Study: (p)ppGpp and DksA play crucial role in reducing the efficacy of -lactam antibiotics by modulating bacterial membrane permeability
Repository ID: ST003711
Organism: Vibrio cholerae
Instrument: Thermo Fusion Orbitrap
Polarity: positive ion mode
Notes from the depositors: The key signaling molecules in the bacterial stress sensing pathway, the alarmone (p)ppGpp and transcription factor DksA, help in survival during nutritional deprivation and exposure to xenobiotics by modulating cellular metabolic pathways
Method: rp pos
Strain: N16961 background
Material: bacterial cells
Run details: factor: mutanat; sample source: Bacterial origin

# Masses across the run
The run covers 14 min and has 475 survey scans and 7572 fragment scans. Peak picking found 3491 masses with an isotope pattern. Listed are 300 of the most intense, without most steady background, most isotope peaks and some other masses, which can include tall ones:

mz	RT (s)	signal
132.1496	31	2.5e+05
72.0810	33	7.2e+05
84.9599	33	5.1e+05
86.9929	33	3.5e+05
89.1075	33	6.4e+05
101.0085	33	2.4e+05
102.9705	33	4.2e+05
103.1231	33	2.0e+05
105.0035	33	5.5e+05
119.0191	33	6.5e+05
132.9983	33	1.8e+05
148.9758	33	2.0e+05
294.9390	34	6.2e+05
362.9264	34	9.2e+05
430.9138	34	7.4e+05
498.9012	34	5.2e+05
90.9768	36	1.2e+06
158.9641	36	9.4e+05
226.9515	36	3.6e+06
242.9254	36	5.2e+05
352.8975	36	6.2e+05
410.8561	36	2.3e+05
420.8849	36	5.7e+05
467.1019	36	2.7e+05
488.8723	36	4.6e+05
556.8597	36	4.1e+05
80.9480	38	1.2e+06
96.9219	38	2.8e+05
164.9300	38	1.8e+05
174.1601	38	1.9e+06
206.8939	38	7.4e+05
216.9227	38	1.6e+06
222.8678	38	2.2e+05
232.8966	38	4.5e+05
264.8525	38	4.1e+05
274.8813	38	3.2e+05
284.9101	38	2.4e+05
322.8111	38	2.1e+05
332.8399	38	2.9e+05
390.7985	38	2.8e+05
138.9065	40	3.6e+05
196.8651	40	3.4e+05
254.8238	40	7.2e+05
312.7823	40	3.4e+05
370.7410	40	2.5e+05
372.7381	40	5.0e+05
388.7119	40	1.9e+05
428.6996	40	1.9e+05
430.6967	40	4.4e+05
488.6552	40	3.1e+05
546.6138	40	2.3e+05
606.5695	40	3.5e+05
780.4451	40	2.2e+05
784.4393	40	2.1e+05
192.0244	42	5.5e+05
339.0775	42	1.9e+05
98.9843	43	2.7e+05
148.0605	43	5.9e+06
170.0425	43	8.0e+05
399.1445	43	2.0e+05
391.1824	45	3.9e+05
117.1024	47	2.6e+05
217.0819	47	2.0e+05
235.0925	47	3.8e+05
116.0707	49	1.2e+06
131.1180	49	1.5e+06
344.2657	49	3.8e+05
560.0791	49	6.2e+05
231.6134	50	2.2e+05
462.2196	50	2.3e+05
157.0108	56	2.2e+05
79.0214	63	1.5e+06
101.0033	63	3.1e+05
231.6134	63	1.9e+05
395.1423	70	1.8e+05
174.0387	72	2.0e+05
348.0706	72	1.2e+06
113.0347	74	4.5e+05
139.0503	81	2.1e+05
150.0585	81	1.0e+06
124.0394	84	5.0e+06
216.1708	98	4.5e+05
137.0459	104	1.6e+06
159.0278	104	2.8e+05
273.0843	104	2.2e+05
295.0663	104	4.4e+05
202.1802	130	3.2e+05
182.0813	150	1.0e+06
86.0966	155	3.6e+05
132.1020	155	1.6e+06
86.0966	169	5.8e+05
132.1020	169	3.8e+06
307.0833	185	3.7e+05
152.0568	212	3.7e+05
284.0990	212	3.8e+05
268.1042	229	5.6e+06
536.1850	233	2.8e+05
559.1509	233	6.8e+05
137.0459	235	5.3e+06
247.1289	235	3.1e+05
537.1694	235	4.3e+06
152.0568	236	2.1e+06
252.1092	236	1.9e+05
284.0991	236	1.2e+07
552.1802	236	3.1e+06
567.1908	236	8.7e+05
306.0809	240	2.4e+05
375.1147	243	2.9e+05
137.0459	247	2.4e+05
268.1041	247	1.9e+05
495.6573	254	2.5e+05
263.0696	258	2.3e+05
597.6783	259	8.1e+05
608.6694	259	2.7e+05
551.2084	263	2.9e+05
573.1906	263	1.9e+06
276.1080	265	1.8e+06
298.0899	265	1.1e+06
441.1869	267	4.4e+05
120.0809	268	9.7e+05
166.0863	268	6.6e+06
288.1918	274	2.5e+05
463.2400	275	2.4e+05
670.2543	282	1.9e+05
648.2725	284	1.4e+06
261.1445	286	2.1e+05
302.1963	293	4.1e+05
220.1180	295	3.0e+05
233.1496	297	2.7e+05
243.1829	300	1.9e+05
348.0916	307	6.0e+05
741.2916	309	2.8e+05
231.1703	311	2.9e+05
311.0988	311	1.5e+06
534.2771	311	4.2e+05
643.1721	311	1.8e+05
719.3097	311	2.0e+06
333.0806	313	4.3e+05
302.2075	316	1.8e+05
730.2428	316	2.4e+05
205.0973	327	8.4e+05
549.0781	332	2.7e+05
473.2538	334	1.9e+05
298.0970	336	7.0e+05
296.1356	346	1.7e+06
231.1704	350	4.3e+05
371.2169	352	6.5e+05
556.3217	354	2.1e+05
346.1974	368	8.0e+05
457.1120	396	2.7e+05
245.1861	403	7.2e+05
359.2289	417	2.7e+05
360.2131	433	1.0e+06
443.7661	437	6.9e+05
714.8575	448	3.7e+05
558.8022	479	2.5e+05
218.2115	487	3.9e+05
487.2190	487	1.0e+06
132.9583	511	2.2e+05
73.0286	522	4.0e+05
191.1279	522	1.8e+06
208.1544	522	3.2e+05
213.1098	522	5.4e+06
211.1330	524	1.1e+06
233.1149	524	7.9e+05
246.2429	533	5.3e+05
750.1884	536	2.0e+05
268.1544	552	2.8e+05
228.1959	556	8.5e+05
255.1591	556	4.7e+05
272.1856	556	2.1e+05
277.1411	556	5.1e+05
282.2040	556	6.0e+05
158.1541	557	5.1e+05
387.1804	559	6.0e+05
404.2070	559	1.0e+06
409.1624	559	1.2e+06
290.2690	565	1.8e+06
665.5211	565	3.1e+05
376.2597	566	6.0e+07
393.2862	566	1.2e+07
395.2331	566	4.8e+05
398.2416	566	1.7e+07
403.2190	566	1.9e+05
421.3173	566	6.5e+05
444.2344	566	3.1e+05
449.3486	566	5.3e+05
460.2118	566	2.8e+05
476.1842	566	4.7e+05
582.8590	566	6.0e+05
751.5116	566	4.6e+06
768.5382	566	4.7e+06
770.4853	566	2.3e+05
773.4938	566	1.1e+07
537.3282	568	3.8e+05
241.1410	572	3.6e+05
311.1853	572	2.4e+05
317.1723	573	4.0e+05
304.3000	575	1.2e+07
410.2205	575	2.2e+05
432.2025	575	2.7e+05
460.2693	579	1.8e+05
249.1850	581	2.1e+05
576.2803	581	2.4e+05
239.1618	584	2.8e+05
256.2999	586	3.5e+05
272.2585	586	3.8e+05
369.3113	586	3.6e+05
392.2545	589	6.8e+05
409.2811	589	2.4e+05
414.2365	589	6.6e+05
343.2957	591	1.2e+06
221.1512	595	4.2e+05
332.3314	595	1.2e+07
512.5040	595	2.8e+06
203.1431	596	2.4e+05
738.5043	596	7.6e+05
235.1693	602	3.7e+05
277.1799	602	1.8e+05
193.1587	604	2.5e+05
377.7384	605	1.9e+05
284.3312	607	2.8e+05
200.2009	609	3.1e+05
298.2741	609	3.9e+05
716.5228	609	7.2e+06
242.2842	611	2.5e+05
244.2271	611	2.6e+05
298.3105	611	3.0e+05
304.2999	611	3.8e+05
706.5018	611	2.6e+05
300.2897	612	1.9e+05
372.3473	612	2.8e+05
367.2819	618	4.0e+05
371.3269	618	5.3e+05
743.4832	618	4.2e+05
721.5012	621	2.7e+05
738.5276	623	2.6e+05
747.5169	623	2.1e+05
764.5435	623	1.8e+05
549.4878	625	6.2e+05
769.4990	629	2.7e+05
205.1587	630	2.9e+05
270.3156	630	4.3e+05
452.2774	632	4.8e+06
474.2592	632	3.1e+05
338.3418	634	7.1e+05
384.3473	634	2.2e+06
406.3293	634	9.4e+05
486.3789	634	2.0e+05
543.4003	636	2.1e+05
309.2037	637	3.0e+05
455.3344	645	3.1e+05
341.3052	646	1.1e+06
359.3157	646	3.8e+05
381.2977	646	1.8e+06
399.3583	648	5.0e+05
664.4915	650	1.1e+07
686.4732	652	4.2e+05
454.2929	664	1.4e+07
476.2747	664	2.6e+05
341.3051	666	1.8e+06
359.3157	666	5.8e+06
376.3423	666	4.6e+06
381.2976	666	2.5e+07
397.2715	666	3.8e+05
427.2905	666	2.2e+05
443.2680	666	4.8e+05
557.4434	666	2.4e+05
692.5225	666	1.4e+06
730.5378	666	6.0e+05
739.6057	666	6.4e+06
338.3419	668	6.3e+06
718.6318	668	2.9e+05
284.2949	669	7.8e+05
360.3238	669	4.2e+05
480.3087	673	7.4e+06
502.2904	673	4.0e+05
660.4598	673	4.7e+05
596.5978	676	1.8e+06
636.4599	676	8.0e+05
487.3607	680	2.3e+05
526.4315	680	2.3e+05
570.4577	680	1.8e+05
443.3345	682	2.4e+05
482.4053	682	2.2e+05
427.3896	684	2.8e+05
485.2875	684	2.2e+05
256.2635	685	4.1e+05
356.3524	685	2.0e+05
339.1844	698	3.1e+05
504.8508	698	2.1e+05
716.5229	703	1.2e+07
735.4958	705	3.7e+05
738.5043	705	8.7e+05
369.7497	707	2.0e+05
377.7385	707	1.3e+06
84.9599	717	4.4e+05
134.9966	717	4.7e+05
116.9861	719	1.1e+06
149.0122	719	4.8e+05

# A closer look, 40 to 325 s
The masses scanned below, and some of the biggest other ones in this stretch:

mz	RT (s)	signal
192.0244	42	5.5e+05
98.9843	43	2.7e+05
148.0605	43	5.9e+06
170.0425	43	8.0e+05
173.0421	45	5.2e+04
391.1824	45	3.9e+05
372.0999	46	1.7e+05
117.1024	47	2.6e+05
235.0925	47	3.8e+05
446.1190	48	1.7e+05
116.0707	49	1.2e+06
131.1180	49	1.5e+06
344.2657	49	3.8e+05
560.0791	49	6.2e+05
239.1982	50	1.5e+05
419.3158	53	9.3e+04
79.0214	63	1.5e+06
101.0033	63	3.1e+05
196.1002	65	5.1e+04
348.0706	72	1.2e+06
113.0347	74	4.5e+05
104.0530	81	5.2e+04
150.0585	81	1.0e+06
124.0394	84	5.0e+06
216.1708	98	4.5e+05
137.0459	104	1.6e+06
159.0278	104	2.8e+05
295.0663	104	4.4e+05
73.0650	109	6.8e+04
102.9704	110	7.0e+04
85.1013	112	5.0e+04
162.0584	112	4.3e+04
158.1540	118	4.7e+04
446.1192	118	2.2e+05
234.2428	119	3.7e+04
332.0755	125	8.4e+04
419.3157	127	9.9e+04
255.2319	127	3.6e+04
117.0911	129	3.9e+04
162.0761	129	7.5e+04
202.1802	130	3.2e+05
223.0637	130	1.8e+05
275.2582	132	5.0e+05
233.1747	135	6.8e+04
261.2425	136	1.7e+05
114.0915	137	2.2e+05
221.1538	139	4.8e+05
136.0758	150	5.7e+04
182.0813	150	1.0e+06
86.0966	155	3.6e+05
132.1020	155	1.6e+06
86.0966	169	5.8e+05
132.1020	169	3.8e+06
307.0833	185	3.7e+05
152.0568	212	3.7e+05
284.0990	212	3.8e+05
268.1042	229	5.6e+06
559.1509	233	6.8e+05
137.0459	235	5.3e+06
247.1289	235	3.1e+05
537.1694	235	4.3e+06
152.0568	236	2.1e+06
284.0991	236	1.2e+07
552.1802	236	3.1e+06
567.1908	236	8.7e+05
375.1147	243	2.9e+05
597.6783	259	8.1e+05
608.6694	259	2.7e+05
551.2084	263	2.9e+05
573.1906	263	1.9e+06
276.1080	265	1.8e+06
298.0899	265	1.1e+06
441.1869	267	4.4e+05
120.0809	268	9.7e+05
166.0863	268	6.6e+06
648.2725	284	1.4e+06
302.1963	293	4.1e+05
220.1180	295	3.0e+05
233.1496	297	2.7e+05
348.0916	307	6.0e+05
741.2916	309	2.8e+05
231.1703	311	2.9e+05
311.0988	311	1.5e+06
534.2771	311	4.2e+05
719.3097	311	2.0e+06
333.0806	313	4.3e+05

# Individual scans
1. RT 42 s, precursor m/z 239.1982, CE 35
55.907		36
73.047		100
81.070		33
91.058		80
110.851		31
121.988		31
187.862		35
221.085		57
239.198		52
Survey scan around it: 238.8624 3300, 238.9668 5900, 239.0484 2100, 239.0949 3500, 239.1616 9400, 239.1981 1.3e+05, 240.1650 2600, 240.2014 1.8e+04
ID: Likely siloxane background ion. A better scan would help confirm this. (p = 0.93)

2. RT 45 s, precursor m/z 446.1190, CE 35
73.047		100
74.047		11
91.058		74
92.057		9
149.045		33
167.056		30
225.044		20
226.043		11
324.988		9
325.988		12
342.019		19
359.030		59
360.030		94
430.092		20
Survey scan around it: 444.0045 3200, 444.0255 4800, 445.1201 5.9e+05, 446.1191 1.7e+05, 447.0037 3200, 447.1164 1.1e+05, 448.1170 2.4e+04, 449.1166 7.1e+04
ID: Likely siloxane background ion. (p = 0.95)

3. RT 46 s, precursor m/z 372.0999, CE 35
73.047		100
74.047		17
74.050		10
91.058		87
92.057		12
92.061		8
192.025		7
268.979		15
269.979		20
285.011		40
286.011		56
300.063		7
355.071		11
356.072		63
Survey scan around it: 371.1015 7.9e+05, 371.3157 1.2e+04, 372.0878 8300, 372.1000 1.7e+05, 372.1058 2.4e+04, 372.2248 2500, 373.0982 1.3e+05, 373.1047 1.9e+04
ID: Likely metal adduct ion. A better scan would help confirm this. (p = 0.90)

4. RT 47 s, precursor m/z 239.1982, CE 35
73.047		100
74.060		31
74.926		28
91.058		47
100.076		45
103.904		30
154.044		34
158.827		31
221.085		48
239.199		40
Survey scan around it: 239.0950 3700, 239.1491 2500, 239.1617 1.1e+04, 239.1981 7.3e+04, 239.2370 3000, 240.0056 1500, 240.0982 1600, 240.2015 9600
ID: Likely siloxane background ion. A better scan would help confirm this. (p = 0.93)

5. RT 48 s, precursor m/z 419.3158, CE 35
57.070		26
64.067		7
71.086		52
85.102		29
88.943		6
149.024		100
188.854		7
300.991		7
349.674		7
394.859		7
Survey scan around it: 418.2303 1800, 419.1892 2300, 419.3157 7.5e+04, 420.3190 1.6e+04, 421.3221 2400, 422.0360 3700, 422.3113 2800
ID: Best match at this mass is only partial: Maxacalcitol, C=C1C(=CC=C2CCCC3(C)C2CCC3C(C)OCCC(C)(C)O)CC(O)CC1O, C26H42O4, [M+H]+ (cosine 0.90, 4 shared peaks). Candidate ion formulas, none certain: C26H43O4+ 0.81. Top candidate: [M+H]+ of C26H42O4. Assuming C26H43O4+: assigned ions: 149.024 C8H5O3+, 85.102 C6H13+, 71.086 C5H11+, 57.070 C4H9+.

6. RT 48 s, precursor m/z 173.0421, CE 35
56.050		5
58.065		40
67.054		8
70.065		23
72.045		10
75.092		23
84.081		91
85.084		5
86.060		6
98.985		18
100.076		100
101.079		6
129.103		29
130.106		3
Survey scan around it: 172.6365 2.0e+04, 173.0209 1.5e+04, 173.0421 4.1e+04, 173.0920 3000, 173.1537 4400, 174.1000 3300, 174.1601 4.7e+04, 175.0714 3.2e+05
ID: Unassigned. The spectrum may be mixed.

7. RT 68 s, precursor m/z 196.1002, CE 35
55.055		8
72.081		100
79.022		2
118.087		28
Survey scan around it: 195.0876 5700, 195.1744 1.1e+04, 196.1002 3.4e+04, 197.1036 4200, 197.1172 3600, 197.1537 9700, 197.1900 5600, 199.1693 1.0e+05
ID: Candidate ion formulas, none certain: C7H18NO3S+ 0.82. Assuming C7H18NO3S+: assigned product ions: 118.087 C5H12NO2+, 72.081 C4H10N+, 55.055 C4H7+.

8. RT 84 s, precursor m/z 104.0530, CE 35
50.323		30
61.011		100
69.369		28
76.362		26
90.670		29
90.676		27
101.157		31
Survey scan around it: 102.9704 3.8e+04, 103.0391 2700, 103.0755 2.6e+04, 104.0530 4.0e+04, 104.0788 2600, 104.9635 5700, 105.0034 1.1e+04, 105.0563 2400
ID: The ion is C4H10NS+. A better scan would help confirm this. Some main peaks are unassigned, so the spectrum may be mixed.

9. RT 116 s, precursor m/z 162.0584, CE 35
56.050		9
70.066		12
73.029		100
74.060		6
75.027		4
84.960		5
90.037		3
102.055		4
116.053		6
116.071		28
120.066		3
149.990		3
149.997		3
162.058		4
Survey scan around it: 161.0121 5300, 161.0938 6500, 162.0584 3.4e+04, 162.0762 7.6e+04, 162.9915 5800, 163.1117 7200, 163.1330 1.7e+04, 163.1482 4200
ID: Tentative composition C6H12NO2S+. (p = 0.78) The spectrum may be mixed.
Fragment ions: 56.050: C3H6N+ loss of C3H6O2S; 70.066: C4H8N+ loss of C2H4O2S; 73.029: C3H5O2+ loss of C3H7NS; 74.060: C3H8NO+ loss of C3H4OS; 75.027: C3H7S+ loss of C3H5NO2; 116.053: C5H10NS+ loss of CH2O2; 116.071: C5H10NO2+ loss of CH2S; 162.058: C6H12NO2S+ (precursor)
Structure candidates for C6H11NO2S [M+H]+, most likely first: 5,5-Dimethyl-1,3-thiazolane-4-carboxylic acid, CC1(C)SCNC1C(=O)O (13%); S-1-Propenyl-cysteine, CC=CSCC(N)C(=O)O (6%); something else (81%)

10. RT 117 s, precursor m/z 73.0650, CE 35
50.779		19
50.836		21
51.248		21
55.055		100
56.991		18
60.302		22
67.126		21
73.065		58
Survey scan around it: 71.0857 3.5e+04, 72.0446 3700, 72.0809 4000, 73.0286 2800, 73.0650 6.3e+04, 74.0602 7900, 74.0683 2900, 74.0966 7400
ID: The ion is C4H9O+. A better scan would help confirm this.

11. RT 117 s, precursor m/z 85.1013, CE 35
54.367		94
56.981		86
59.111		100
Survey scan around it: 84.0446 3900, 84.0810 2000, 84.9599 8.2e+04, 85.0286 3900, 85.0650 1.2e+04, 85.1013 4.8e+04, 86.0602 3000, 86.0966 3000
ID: Tentative composition C6H13+. A better scan would help confirm this. Some main peaks are unassigned, so the spectrum may be mixed. The spectrum may be mixed.

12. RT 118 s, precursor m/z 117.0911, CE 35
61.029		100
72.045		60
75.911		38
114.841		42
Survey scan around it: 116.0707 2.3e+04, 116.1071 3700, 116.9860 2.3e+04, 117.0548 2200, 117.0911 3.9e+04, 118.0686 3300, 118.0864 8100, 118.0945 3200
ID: Likely formula C6H12O2 ([M+H]+, ion C6H13O2+). Some main peaks are unassigned, so the spectrum may be mixed.

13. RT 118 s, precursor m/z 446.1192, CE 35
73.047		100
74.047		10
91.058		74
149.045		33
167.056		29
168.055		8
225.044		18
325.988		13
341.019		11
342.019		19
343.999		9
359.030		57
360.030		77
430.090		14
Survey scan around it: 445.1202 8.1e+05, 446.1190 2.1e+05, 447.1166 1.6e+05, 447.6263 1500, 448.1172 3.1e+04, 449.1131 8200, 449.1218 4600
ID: Likely siloxane background ion. (p = 0.95)

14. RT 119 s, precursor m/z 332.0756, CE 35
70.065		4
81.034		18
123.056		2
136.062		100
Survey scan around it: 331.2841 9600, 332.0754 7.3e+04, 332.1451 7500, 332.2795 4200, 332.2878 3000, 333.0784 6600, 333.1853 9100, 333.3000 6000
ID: Likely Deoxyadenosine monophosphate, Nc1ncnc2c1ncn2C1CC(O)C(COP(=O)(O)O)O1 (C10H14N5O6P, [M+H]+). (p = 0.88).
Fragment ions: 81.034: C5H5O+; 136.062: C5H6N5+ protonated adenine
Structure candidates for C10H14N5O6P [M+H]+, most likely first: Deoxyadenosine monophosphate, Nc1ncnc2c1ncn2C1CC(O)C(COP(=O)(O)O)O1 (88%); something else (12%)

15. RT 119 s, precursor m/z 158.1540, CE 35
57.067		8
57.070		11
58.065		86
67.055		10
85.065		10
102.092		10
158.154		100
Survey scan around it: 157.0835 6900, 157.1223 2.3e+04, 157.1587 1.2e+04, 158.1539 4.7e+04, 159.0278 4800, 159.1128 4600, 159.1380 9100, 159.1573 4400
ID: Likely 2,2,6,6-Tetramethyl-4-piperidinol, CC1(C)CC(O)CC(C)(C)N1 (C9H19NO, [M+H]+). (p = 0.71).
Fragment ions: 57.070: C4H9+ loss of C5H11NO; 58.065: C3H8N+ loss of C6H12O; 67.055: C5H7+; 85.065: C5H9O+ loss of C4H11N; 102.092: C5H12NO+ loss of C4H8; 158.154: C9H20NO+ (precursor)
Structure candidates for C9H19NO [M+H]+, most likely first: 2,2,6,6-Tetramethyl-4-piperidinol, CC1(C)CC(O)CC(C)(C)N1 (71%); something else (29%)

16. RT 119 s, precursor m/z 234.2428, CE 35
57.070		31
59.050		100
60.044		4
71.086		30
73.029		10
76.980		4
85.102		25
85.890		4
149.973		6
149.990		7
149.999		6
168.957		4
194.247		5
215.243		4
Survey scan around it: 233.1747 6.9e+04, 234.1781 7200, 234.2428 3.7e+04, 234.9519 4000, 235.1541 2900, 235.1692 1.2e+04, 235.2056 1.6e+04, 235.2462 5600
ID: Likely formula C13H28O2 ([M+NH4]+, ion C13H32NO2+). (p = 0.89). Class: Organooxygen compounds.
Fragment ions: 57.070: C4H9+; 59.050: C3H7O+; 71.086: C5H11+; 85.102: C6H13+

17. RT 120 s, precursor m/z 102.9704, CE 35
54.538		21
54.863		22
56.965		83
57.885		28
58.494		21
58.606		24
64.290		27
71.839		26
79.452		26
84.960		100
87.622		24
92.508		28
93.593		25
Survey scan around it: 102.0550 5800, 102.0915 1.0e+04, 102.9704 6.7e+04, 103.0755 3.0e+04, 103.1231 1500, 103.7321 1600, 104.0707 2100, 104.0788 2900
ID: Likely inorganic or metal-containing ion. (p = 0.80)

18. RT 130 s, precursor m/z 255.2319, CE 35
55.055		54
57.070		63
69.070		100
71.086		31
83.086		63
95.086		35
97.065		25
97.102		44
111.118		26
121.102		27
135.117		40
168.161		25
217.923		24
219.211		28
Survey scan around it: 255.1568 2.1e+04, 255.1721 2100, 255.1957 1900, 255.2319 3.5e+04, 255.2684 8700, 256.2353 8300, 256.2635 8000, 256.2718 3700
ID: The ion is C16H31O2+. (p = 1.00).
Fragment ions: 55.055: C4H7+; 57.070: C4H9+ loss of C12H22O2; 69.070: C5H9+ loss of C11H22O2; 71.086: C5H11+ loss of C11H20O2; 83.086: C6H11+ loss of C10H20O2; 95.086: C7H11+ loss of C9H20O2; 97.065: C6H9O+ loss of C10H22O; 97.102: C7H13+ loss of C9H18O2; 111.118: C8H15+ loss of C8H16O2; 121.102: C9H13+; 135.117: C10H15+; 219.211: C16H27+ loss of 2 H2O

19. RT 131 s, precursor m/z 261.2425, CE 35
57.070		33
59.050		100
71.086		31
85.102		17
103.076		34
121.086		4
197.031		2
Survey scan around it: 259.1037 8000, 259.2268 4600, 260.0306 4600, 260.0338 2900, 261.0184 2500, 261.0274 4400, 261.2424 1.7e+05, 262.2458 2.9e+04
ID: Likely formula C15H32O3 ([M+H]+, ion C15H33O3+). (p = 0.97). Class: Organooxygen compounds.
Fragment ions: 57.070: C4H9+; 59.050: C3H7O+; 71.086: C5H11+ loss of C10H22O3; 85.102: C6H13+ loss of C9H20O3; 103.076: C5H11O2+ loss of C10H22O
Structure candidates for C15H32O3 [M+H]+, most likely first: 1-[2-(2-methoxyethoxy)ethoxy]decane, CCCCCCCCCCOCCOCCOC (45%); something else (55%)

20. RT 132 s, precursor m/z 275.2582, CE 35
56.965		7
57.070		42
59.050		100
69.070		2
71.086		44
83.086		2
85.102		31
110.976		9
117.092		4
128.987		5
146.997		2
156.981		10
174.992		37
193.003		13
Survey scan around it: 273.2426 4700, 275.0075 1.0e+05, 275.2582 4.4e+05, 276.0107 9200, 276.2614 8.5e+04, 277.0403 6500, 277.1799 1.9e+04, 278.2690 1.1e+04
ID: Likely formula C16H34O3 ([M+H]+, ion C16H35O3+). (p = 1.00).
Fragment ions: 57.070: C4H9+; 59.050: C3H7O+; 71.086: C5H11+; 85.102: C6H13+ loss of C10H22O3; 117.092: C6H13O2+ loss of C10H22O
Structure candidates for C16H34O3 [M+H]+, most likely first: 1-(1-decoxypropan-2-yloxy)propan-2-ol, CCCCCCCCCCOCC(C)OCC(C)O (14%); 2-(2-decoxypropoxy)propan-1-ol, CCCCCCCCCCOC(C)COC(C)CO (3%); something else (83%)

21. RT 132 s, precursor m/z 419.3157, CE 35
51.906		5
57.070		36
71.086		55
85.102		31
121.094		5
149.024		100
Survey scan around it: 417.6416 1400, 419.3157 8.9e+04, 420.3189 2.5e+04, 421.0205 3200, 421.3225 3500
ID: Ion C26H43O4+; neutral C26H42O4, RDBE 6; structure open.
Fragment ions: 57.070: C4H9+; 71.086: C5H11+; 85.102: C6H13+; 149.024: C8H5O3+

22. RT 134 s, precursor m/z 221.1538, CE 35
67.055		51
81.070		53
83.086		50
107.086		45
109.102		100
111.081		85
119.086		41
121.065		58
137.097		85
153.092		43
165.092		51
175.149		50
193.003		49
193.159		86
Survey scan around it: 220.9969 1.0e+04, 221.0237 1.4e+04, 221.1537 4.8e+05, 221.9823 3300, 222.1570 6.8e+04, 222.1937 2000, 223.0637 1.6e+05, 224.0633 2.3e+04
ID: The ion is C14H21O2+. (p = 1.00).
Fragment ions: 67.055: C5H7+ loss of C9H14O2; 81.070: C6H9+ loss of C8H12O2; 83.086: C6H11+ loss of C8H10O2; 107.086: C8H11+ loss of C6H10O2; 109.102: C8H13+ loss of C6H8O2; 111.081: C7H11O+ loss of C7H10O; 119.086: C9H11+ loss of C5H10O2; 121.065: C8H9O+ loss of C6H12O; 137.097: C9H13O+ loss of C5H8O; 153.092: C9H13O2+ loss of C5H8; 165.092: C10H13O2+ loss of C4H8; 175.149: C13H19+ loss of CH2O2; 193.159: C13H21O+ loss of CO

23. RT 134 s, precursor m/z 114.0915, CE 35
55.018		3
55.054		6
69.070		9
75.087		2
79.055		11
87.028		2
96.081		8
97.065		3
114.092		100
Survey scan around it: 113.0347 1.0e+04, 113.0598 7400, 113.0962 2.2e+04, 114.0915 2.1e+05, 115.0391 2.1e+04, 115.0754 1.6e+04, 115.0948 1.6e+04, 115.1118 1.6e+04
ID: The ion is C6H12NO+. (p = 1.00).
Fragment ions: 55.018: C3H3O+ loss of C3H9N; 55.054: C4H7+ loss of C2H5NO; 69.070: C5H9+ loss of CH3NO; 79.055: C6H7+ loss of H2O + NH3; 96.081: C6H10N+ loss of H2O; 97.065: C6H9O+ loss of NH3; 114.092: C6H12NO+ (precursor)

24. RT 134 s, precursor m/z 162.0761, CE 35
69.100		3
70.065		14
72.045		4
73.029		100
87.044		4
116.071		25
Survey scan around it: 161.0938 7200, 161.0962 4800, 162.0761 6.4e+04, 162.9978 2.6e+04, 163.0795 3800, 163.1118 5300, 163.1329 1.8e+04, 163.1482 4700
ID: The ion is C6H12NO4+. (p = 0.99).
Fragment ions: 70.065: C4H8N+ loss of C2H4O4; 73.029: C3H5O2+ loss of C3H7NO2; 116.071: C5H10NO2+ loss of CH2O2

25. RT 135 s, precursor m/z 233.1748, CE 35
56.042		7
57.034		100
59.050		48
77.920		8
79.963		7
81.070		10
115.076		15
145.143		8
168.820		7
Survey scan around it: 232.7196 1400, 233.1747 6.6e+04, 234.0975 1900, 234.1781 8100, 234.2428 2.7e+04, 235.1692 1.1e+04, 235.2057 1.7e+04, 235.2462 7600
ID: The ion is C12H25O4+. (p = 0.98).
Fragment ions: 57.034: C3H5O+ loss of C9H20O3; 59.050: C3H7O+ loss of C9H18O3; 81.070: C6H9+; 115.076: C6H11O2+ loss of C6H14O2
Structure candidates, most likely first: C=CCOCC(C)OCC(C)OCC(C)O as [M+H]+ (5%); Tetrapropylene glycol, CC(O)COC(C)COC(C)COC(C)CO as [M+H-H2O]+ (5%); something else (90%)

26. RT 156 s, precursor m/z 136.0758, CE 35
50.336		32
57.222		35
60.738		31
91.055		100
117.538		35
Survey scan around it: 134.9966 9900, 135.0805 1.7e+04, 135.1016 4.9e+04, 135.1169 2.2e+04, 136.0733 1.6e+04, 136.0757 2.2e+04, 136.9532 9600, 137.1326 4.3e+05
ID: The ion is C8H10NO+. A better scan would help confirm this. The spectrum may be mixed.

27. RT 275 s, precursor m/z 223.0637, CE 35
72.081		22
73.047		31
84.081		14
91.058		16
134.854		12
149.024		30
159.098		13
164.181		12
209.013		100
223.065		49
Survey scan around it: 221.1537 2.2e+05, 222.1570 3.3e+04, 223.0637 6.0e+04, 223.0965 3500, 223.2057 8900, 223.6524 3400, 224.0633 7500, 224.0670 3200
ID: Likely metal adduct ion. (p = 0.55)

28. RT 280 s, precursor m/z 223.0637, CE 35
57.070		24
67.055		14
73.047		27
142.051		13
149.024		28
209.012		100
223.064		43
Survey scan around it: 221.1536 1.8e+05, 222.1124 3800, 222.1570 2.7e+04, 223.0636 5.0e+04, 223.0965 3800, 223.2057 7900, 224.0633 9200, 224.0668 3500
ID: Small ions: 67.055 C5H7+, 57.070 C4H9+.

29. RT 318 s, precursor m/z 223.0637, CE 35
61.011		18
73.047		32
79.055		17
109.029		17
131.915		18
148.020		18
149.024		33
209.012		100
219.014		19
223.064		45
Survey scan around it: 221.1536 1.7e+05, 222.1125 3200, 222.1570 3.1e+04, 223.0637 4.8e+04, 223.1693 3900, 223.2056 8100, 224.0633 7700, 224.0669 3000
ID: Losses from the precursor: C6H10O5 to 61.011. Small ions: 79.055 C6H7+.

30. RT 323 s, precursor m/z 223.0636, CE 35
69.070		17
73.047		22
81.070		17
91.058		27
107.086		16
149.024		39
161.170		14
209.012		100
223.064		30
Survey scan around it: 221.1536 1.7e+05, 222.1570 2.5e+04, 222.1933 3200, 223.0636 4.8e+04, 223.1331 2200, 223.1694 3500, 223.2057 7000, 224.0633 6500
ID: Likely metal adduct ion. (p = 0.55)

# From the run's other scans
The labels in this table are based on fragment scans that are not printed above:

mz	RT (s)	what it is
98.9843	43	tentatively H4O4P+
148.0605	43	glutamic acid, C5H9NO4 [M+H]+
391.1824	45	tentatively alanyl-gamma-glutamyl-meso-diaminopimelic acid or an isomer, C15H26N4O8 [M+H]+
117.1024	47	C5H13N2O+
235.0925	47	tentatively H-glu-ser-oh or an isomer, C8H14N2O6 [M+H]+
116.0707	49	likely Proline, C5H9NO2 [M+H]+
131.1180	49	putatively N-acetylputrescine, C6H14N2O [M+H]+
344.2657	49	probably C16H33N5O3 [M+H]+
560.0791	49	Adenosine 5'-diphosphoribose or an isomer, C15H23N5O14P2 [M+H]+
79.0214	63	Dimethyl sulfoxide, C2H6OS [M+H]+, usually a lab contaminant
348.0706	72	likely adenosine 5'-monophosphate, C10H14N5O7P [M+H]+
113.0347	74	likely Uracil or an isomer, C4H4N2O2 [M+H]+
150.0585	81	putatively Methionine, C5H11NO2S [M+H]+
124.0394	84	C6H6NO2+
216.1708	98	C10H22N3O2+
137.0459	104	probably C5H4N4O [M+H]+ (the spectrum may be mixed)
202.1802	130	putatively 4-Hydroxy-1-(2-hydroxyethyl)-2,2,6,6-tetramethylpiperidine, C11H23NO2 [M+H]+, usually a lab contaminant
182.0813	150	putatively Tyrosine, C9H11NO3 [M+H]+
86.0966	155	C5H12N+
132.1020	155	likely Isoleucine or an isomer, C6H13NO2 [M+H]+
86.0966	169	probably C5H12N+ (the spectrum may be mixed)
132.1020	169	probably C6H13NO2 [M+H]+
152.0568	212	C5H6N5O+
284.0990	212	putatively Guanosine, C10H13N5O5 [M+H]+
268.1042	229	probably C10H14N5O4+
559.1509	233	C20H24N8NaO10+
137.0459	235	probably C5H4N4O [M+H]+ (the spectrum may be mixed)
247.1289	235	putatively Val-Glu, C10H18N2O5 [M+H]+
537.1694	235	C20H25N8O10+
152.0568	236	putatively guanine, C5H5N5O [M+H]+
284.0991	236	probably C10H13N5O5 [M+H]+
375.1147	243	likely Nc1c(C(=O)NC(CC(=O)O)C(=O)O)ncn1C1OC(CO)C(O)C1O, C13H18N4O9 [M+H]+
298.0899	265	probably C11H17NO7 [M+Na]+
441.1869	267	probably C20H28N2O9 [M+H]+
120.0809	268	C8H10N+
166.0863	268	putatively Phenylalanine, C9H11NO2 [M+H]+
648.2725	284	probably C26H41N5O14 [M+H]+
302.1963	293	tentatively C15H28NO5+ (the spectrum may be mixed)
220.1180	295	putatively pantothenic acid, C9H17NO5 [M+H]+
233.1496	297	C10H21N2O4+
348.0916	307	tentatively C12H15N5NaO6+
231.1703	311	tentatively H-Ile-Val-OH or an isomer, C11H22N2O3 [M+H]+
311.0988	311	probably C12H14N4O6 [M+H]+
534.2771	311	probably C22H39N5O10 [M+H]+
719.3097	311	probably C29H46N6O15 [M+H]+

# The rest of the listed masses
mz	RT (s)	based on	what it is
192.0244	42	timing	probably [M+2Na-H]+ of the molecule that gives 148.0605 (glutamic acid)
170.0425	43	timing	probably [M+Na]+ of the molecule that gives 148.0605 (glutamic acid)
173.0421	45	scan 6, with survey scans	probably an isotope peak of 170.0425
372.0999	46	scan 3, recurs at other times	probably a metal adduct ion (perhaps background, or a peak's tail)
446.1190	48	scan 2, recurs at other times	probably a siloxane background ion (perhaps background, or a peak's tail)
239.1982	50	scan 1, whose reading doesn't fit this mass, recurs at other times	unknown (perhaps background, or a peak's tail)
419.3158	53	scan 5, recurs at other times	unknown (perhaps background, or a peak's tail)
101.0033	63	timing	probably [M+Na]+ of the molecule that gives 79.0214 (Dimethyl sulfoxide), usually a lab contaminant
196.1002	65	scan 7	unknown
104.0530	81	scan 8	probably C4H10NS+ (the spectrum may be mixed)
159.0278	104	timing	probably [M+Na]+ of the molecule that gives 137.0459 (C5H4N4O)
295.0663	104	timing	probably [2M+Na]+ of the molecule that gives 137.0459 (C5H4N4O)
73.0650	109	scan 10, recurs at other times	probably C4H9O+ (perhaps background, or a peak's tail)
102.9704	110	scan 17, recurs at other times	probably an inorganic or metal-containing ion (perhaps background, or a peak's tail)
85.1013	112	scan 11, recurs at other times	tentatively C6H13+ (the spectrum may be mixed) (perhaps background, or a peak's tail)
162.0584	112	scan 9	tentatively C6H12NO2S+ (the spectrum may be mixed)
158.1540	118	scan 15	likely 2,2,6,6-Tetramethyl-4-piperidinol, C9H19NO [M+H]+, usually a lab contaminant
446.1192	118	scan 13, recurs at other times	probably a siloxane background ion (perhaps background, or a peak's tail)
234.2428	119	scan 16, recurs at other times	probably C13H28O2 [M+NH4]+ (perhaps background, or a peak's tail)
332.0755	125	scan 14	likely Deoxyadenosine monophosphate, C10H14N5O6P [M+H]+
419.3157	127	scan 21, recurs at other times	C26H43O4+ (perhaps background, or a peak's tail)
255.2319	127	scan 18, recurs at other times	C16H31O2+ (perhaps background, or a peak's tail)
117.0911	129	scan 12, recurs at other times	probably C6H12O2 [M+H]+ (the spectrum may be mixed) (perhaps background, or a peak's tail)
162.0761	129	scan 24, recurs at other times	C6H12NO4+ (perhaps background, or a peak's tail)
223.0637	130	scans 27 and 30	probably a metal adduct ion
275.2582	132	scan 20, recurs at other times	probably C16H34O3 [M+H]+ (perhaps background, or a peak's tail)
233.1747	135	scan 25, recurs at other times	C12H25O4+ (perhaps background, or a peak's tail)
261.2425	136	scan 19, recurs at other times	probably C15H32O3 [M+H]+ (perhaps background, or a peak's tail)
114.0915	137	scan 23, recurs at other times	C6H12NO+ (perhaps background, or a peak's tail)
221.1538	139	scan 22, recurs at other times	C14H21O2+ (perhaps background, or a peak's tail)
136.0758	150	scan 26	probably C8H10NO+ (the spectrum may be mixed)
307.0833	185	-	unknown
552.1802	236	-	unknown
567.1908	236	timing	probably [2M+H]+ of the molecule that gives 284.0991 (C10H13N5O5)
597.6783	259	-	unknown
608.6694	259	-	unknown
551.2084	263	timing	probably [2M+H]+ of the molecule that gives 298.0899 (C11H17NO7)
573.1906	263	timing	probably [2M+Na]+ of the molecule that gives 298.0899 (C11H17NO7)
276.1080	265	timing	probably [M+H]+ of the molecule that gives 298.0899 (C11H17NO7)
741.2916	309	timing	probably [M+Na]+ of the molecule that gives 719.3097 (C29H46N6O15)
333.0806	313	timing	probably [M+Na]+ of the molecule that gives 311.0988 (C12H14N4O6)

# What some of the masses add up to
- At 43 s, 3 masses probably come from one molecule, glutamic acid (C5H9NO4): 148.0605 [M+H]+, 170.0425 [M+Na]+ and 192.0244 [M+2Na-H]+.
- At 63 s, 2 masses probably come from one molecule, Dimethyl sulfoxide (C2H6OS), usually a lab contaminant: 79.0214 [M+H]+ and 101.0033 [M+Na]+.
- At 104 s, 3 masses probably come from one molecule, C5H4N4O: 137.0459 [M+H]+, 159.0278 [M+Na]+ and 295.0663 [2M+Na]+.
- At 236 s, 2 masses probably come from one molecule, C10H13N5O5: 284.0991 [M+H]+ and 567.1908 [2M+H]+.
- At 265 s, 4 masses probably come from one molecule, C11H17NO7: 298.0899 [M+Na]+, 276.1080 [M+H]+, 551.2084 [2M+H]+ and 573.1906 [2M+Na]+.
- At 311 s, 2 masses probably come from one molecule, C29H46N6O15: 719.3097 [M+H]+ and 741.2916 [M+Na]+.
- At 311 s, 2 masses probably come from one molecule, C12H14N4O6: 311.0988 [M+H]+ and 333.0806 [M+Na]+.